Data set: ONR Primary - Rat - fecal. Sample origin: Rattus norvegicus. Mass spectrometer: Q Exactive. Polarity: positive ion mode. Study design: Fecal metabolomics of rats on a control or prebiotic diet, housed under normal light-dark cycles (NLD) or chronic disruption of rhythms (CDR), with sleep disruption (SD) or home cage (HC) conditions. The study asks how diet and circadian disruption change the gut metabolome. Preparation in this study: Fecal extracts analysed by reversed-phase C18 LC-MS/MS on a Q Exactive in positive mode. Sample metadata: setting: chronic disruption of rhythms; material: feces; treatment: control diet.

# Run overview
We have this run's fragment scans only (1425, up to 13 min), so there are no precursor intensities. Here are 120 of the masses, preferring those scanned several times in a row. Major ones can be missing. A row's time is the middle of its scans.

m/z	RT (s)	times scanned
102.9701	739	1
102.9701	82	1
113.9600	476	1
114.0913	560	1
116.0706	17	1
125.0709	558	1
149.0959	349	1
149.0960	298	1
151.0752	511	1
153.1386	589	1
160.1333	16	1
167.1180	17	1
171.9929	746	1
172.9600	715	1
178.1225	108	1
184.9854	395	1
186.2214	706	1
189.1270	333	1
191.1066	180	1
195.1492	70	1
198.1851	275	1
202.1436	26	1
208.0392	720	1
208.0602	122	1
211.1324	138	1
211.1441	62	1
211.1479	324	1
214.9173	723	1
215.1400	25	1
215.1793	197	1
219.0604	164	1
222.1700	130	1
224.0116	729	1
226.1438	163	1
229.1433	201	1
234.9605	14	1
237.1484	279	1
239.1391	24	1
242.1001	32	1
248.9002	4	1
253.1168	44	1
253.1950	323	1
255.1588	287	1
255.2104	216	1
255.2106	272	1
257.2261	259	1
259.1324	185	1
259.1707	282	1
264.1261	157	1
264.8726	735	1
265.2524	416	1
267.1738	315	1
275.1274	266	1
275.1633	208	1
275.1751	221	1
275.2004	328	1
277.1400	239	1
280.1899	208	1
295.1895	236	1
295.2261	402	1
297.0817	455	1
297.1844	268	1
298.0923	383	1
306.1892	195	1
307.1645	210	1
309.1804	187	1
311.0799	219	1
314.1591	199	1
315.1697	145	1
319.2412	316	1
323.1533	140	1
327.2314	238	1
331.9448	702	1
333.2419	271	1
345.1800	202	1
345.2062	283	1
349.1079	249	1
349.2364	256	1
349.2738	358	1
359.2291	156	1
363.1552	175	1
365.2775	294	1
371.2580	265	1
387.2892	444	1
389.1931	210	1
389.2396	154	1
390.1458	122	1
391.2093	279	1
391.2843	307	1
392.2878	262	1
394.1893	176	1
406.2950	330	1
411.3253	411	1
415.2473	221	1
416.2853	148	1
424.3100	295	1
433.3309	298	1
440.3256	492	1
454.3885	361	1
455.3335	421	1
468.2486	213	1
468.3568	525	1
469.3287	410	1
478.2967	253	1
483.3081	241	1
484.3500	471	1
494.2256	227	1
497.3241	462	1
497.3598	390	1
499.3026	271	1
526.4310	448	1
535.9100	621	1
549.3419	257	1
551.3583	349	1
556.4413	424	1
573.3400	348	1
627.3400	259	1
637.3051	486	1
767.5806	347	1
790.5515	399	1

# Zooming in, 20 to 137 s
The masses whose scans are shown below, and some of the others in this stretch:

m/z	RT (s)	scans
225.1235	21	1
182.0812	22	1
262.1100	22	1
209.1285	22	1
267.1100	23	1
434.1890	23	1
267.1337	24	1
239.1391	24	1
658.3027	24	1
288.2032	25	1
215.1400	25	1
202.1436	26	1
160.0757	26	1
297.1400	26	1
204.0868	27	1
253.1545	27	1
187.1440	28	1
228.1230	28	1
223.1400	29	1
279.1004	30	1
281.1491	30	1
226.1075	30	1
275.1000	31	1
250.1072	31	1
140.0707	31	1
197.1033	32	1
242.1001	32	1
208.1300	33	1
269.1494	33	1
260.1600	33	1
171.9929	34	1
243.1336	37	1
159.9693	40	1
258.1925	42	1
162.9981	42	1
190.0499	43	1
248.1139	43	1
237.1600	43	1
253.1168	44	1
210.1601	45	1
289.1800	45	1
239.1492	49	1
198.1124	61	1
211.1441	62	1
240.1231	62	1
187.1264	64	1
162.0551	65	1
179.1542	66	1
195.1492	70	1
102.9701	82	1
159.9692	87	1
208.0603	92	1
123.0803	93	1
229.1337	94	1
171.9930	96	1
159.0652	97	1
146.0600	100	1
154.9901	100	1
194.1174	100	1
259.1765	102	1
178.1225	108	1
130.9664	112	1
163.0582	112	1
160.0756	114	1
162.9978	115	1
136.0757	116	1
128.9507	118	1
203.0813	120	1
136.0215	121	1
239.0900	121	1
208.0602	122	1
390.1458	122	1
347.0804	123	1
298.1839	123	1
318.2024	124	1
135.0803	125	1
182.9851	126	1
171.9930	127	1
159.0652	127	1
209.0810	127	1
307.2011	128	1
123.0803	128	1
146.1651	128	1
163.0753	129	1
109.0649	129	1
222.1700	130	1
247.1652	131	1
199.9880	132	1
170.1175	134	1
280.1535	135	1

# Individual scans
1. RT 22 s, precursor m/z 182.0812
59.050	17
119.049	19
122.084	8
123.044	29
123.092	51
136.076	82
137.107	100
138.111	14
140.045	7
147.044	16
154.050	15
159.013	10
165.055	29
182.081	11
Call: Neutral losses: NH3 to 165.055, C2H4 to 154.050, H2O + NH3 to 147.044, CH2O2 to 136.076. Tyrosine, NC(Cc1ccc(O)cc1)C(=O)O; C9H11NO3, [M+H]+. No standard was run.
Chance of each structure for C9H11NO3 [M+H]+: Tyrosine, NC(Cc1ccc(O)cc1)C(=O)O 91% | other 9%

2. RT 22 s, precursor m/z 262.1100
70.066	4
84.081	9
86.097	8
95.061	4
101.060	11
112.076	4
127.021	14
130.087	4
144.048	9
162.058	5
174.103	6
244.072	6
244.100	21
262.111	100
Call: Neutral losses: H2O to 244.100. Best ion formula, uncertain: C11H20NO4S+. This scan alone may not settle the call.

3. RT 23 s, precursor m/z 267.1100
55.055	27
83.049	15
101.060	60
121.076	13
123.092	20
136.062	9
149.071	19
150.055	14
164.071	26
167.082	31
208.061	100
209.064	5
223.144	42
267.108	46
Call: Best ion formula, uncertain: C11H20KN2O3+. Another ion of the same compound would help confirm this.

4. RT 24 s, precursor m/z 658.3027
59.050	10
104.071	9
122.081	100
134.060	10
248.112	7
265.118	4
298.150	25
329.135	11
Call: By mass alone: 122.081 C4H12NO3+, 104.071 C4H10NO2+, 59.050 C3H7O+. Formula candidates: C26H48N3O16+, score 0.10. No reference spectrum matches.

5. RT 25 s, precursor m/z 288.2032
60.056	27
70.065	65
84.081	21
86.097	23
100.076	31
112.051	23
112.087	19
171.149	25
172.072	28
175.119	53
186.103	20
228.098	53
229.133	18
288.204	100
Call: Tentatively CCC(C)C(NC(=O)C(N)CCCN=C(N)N)C(=O)O or a related isomer (C12H25N5O3, [M+H]+).

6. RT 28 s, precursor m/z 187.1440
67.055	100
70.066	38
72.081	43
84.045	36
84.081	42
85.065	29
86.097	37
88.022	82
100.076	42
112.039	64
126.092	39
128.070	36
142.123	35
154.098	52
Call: Neutral losses: CH3NO to 142.123, C3H9N to 128.070. C9H19N2O2+; most likely C9H18N2O2 as [M+H]+. No structure assigned.

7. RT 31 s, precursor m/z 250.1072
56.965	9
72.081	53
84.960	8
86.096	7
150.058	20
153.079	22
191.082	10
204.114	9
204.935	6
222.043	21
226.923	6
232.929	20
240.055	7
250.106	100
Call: Composition C13H16NO4+; not identified further. This scan alone may not settle the call.

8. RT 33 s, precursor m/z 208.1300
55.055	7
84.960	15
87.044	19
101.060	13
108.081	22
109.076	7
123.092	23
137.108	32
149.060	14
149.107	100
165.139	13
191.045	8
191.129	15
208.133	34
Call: By mass alone: 101.060 C5H9O2+, 87.044 C4H7O2+, 55.055 C4H7+. No confident formula. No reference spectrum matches.

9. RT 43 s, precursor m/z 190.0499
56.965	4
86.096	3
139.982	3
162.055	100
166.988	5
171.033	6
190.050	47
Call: Neutral losses: CO to 162.055. C10H8NO3+; most likely C10H7NO3 as [M+H]+. No structure assigned. This scan alone may not settle the call.
Chance of each structure for C10H7NO3 [M+H]+: Kynurenic acid, O=C(O)c1cc(=O)c2ccccc2[nH]1 45% | 8-hydroxy-2-quinolinecarboxylic acid, O=C(O)c1ccc2cccc(O)c2n1 6% | other 49%

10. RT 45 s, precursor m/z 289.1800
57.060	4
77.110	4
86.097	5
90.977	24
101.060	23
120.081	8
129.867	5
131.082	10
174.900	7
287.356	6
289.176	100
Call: By mass alone: 101.060 C5H9O2+, 86.097 C5H12N+. No confident formula. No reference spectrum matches.

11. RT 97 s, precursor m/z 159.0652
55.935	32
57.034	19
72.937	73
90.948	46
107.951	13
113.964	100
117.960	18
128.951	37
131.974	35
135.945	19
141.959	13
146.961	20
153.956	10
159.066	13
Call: Best ion formula, uncertain: C7H11O4+. This spectrum alone may not be enough to confirm it. Much of the strong signal is not assigned to this ion.

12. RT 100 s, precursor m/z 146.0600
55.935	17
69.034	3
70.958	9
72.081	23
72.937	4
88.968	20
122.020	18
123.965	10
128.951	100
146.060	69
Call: Composition C9H8NO+; not identified further. This scan alone may not settle the call. Much of the strong signal is not assigned to this ion.

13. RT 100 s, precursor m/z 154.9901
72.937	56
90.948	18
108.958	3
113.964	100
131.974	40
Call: Reads as inorganic or metal-containing ion.

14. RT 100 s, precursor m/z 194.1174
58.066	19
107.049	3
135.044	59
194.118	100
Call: Neutral losses: C3H9N to 135.044. Tentatively (4-carboxyphenyl)methyl-trimethylazanium, C[N+](C)(C)Cc1ccc(C(=O)O)cc1 or a related isomer (C11H16NO2, [M]+).
Chance of each structure for C11H16NO2 [M]+: (4-carboxyphenyl)methyl-trimethylazanium, C[N+](C)(C)Cc1ccc(C(=O)O)cc1 48% | (3-carboxyphenyl)methyl-trimethylazanium, C[N+](C)(C)Cc1cccc(C(=O)O)c1 6% | other 46%

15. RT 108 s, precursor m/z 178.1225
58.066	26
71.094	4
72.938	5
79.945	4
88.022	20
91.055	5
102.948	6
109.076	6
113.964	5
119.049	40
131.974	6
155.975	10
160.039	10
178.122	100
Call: Neutral losses: C3H9N to 119.049. C11H16NO+; most likely C11H15NO as [M+H]+. No structure assigned. This scan alone may not settle the call.

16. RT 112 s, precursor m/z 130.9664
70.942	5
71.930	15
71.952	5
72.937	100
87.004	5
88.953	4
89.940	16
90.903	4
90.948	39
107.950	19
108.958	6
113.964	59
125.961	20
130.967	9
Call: Reads as inorganic or metal-containing ion.

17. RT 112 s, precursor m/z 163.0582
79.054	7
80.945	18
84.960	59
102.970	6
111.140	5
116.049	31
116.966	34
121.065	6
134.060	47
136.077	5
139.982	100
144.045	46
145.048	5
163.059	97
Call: Composition C9H8NO2+; not identified further. The selected precursor is its M+1 isotope peak.

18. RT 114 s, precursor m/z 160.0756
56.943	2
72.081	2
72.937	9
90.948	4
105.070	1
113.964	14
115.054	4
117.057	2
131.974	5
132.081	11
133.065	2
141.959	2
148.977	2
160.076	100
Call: Neutral losses: HCN to 133.065, CO to 132.081, CH3NO to 115.054. Composition C10H10NO+; not identified further.

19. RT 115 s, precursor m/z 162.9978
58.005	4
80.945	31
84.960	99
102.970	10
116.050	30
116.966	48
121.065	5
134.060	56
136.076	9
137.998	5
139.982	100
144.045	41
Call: Reads as inorganic or metal-containing ion.

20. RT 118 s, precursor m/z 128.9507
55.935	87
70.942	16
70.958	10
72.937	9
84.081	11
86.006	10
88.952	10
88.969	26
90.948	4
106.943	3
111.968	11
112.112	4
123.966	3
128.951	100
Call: Reads as inorganic or metal-containing ion.

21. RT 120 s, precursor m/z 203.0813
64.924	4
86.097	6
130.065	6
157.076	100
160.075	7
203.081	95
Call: Neutral losses: CH2O2 to 157.076. C11H11N2O2+; most likely C11H10N2O2 as [M+H]+. No structure assigned. This scan alone may not settle the call.

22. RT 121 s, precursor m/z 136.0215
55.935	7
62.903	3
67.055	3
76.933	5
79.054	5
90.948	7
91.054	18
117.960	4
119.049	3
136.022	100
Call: Reads as inorganic or metal-containing ion.

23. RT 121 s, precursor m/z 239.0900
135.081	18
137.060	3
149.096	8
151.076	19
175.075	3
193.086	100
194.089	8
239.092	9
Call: Neutral losses: CH2O2 to 193.086. C12H15O5+; most likely C12H14O5 as [M+H]+. No structure assigned.

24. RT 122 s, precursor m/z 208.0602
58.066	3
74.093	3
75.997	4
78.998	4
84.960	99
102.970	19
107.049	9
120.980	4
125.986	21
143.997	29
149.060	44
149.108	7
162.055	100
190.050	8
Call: Probably not a sample metabolite as such: calcium adduct ion, CaC4H14N3O4+.

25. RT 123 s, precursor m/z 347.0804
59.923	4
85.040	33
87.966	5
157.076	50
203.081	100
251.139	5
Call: By mass alone: 157.076 C10H9N2+, 85.040 C3H5N2O+. Formula candidates: C15H15N4O4S+, score 0.66. The first would be C15H14N4O4S as [M+H]+. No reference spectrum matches.

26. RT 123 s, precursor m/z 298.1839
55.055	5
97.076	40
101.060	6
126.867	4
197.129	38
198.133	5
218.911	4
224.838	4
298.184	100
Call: By mass alone: 101.060 C5H9O2+, 97.076 C5H9N2+, 55.055 C4H7+. No confident formula. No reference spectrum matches.

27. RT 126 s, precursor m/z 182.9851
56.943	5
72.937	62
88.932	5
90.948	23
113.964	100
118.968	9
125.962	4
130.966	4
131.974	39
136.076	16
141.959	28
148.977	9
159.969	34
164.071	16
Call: Reads as inorganic or metal-containing ion.

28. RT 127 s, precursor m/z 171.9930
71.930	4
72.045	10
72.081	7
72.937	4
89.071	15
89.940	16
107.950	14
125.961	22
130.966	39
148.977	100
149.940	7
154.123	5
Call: Reads as inorganic or metal-containing ion.

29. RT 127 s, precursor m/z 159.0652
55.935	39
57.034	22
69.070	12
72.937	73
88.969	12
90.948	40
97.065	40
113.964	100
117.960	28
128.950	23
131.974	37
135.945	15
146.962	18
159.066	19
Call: Best ion formula, uncertain: C7H11O4+. This spectrum alone may not be enough to confirm it. Much of the strong signal is not assigned to this ion.

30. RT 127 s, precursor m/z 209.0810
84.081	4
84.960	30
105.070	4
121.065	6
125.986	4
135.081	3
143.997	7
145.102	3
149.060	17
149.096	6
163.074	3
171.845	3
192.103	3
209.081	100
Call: Neutral losses: C2H4O2 to 149.060, C2H2O3 to 135.081. By mass alone: 149.096 C10H13O+, 135.081 C9H11O+, 121.065 C8H9O+, 105.070 C8H9+. No confident formula. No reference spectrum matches.

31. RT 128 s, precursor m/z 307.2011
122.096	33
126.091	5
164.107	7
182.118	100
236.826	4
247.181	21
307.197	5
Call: Neutral losses: C2H4O2 to 247.181. Best ion formula, uncertain: C17H27N2O3+.

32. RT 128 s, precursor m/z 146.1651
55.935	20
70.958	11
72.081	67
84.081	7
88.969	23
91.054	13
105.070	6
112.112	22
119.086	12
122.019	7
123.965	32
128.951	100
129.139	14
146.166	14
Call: Neutral losses: NH3 to 129.139. Composition C7H20N3+; not identified further. Much of the strong signal is not assigned to this ion.

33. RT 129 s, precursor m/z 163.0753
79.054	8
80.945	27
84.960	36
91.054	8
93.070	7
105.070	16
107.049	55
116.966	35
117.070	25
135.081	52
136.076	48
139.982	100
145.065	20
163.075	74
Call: Neutral losses: H2O to 145.065, CO to 135.081, CH2O2 to 117.070. Composition C10H11O2+; not identified further.

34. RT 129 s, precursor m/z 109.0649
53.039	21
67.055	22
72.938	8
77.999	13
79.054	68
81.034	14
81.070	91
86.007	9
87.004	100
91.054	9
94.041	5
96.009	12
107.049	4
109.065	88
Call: Neutral losses: CO to 81.070, C2H4 to 81.034, CH2O to 79.054, C2H2O to 67.055. Composition C7H9O+; not identified further.
Chance of each structure for C7H8O [M+H]+: Benzyl alcohol, OCc1ccccc1 7% | 2-propenylfuran, CC=Cc1ccco1 4% | other 89%

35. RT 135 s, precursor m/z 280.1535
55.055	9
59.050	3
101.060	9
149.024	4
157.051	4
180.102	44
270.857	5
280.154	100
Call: Best ion formula, uncertain: C15H22NO4+.

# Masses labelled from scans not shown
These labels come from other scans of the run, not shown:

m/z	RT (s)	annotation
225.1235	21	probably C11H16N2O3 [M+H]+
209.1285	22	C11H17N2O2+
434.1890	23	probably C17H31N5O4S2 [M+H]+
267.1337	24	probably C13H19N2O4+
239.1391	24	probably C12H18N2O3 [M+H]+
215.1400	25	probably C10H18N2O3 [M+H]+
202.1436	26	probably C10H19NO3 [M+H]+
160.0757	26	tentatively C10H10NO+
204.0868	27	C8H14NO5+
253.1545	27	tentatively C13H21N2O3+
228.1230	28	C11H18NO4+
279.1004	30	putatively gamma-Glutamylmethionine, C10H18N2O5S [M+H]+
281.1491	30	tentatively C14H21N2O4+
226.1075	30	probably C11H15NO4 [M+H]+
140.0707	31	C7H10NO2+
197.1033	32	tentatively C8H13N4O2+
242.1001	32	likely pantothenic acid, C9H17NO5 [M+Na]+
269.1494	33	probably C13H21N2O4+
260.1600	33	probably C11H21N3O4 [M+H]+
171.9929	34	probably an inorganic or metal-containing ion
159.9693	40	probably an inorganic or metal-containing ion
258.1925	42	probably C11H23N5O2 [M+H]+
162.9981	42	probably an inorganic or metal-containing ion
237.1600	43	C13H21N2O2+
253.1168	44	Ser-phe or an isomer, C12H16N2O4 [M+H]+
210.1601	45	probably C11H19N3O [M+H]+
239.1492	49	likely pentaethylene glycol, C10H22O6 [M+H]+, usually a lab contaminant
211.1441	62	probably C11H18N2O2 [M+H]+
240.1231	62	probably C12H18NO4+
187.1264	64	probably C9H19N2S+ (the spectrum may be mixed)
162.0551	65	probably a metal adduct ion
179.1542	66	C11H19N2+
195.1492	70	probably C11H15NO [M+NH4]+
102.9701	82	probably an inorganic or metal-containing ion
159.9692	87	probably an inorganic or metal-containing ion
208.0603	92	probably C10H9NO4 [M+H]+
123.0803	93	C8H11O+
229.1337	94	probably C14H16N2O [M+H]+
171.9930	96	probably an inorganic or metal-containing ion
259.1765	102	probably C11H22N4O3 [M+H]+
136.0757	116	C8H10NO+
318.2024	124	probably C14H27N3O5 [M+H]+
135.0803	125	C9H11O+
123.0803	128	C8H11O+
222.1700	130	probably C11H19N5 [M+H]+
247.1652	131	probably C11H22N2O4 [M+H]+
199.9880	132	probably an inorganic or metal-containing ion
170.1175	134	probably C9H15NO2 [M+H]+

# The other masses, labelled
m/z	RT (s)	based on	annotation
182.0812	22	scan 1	Tyrosine, C9H11NO3 [M+H]+
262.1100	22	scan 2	tentatively C11H20NO4S+
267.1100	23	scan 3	tentatively C11H20KN2O3+
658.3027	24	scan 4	unlabelled
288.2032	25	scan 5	tentatively CCC(C)C(NC(=O)C(N)CCCN=C(N)N)C(=O)O or an isomer, C12H25N5O3 [M+H]+
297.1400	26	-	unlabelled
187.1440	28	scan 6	probably C9H18N2O2 [M+H]+
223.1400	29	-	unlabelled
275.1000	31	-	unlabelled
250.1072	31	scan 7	probably C13H16NO4+
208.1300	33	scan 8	unlabelled
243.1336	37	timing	probably [M+H-NH3]+ of the molecule that gives 260.1600 (C11H21N3O4)
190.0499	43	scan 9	probably C10H7NO3 [M+H]+
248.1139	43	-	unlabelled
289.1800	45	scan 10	unlabelled
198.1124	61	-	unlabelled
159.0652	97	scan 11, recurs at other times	tentatively C7H11O4+ (the spectrum may be mixed) (perhaps background, or a peak's tail)
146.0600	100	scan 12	probably C9H8NO+ (the spectrum may be mixed)
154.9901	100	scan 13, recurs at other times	probably an inorganic or metal-containing ion (perhaps background, or a peak's tail)
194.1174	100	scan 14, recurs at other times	tentatively (4-carboxyphenyl)methyl-trimethylazanium or an isomer, C11H16NO2 [M]+, usually a lab contaminant (perhaps background, or a peak's tail)
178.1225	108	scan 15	probably C11H15NO [M+H]+
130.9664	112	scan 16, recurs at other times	probably an inorganic or metal-containing ion (perhaps background, or a peak's tail)
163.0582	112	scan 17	perhaps an isotope peak of C9H8NO2+
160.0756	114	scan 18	probably C10H10NO+
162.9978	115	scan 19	probably an inorganic or metal-containing ion
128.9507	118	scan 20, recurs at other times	probably an inorganic or metal-containing ion (perhaps background, or a peak's tail)
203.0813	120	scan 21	probably C11H10N2O2 [M+H]+
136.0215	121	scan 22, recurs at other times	probably an inorganic or metal-containing ion (perhaps background, or a peak's tail)
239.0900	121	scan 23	probably C12H14O5 [M+H]+
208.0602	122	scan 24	probably a calcium adduct ion
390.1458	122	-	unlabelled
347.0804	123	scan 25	unlabelled
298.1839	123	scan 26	unlabelled
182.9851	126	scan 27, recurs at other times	probably an inorganic or metal-containing ion (perhaps background, or a peak's tail)
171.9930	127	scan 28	probably an inorganic or metal-containing ion
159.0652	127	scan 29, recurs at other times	tentatively C7H11O4+ (the spectrum may be mixed) (perhaps background, or a peak's tail)
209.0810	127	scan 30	unlabelled
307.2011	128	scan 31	tentatively C17H27N2O3+
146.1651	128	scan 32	probably C7H20N3+ (the spectrum may be mixed)
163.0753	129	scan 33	probably C10H11O2+
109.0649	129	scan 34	C7H9O+
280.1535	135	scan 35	tentatively C15H22NO4+

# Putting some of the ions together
- At 33 s, 2 masses probably come from one molecule, C11H21N3O4: 260.1600 [M+H]+ and 243.1336 [M+H-NH3]+.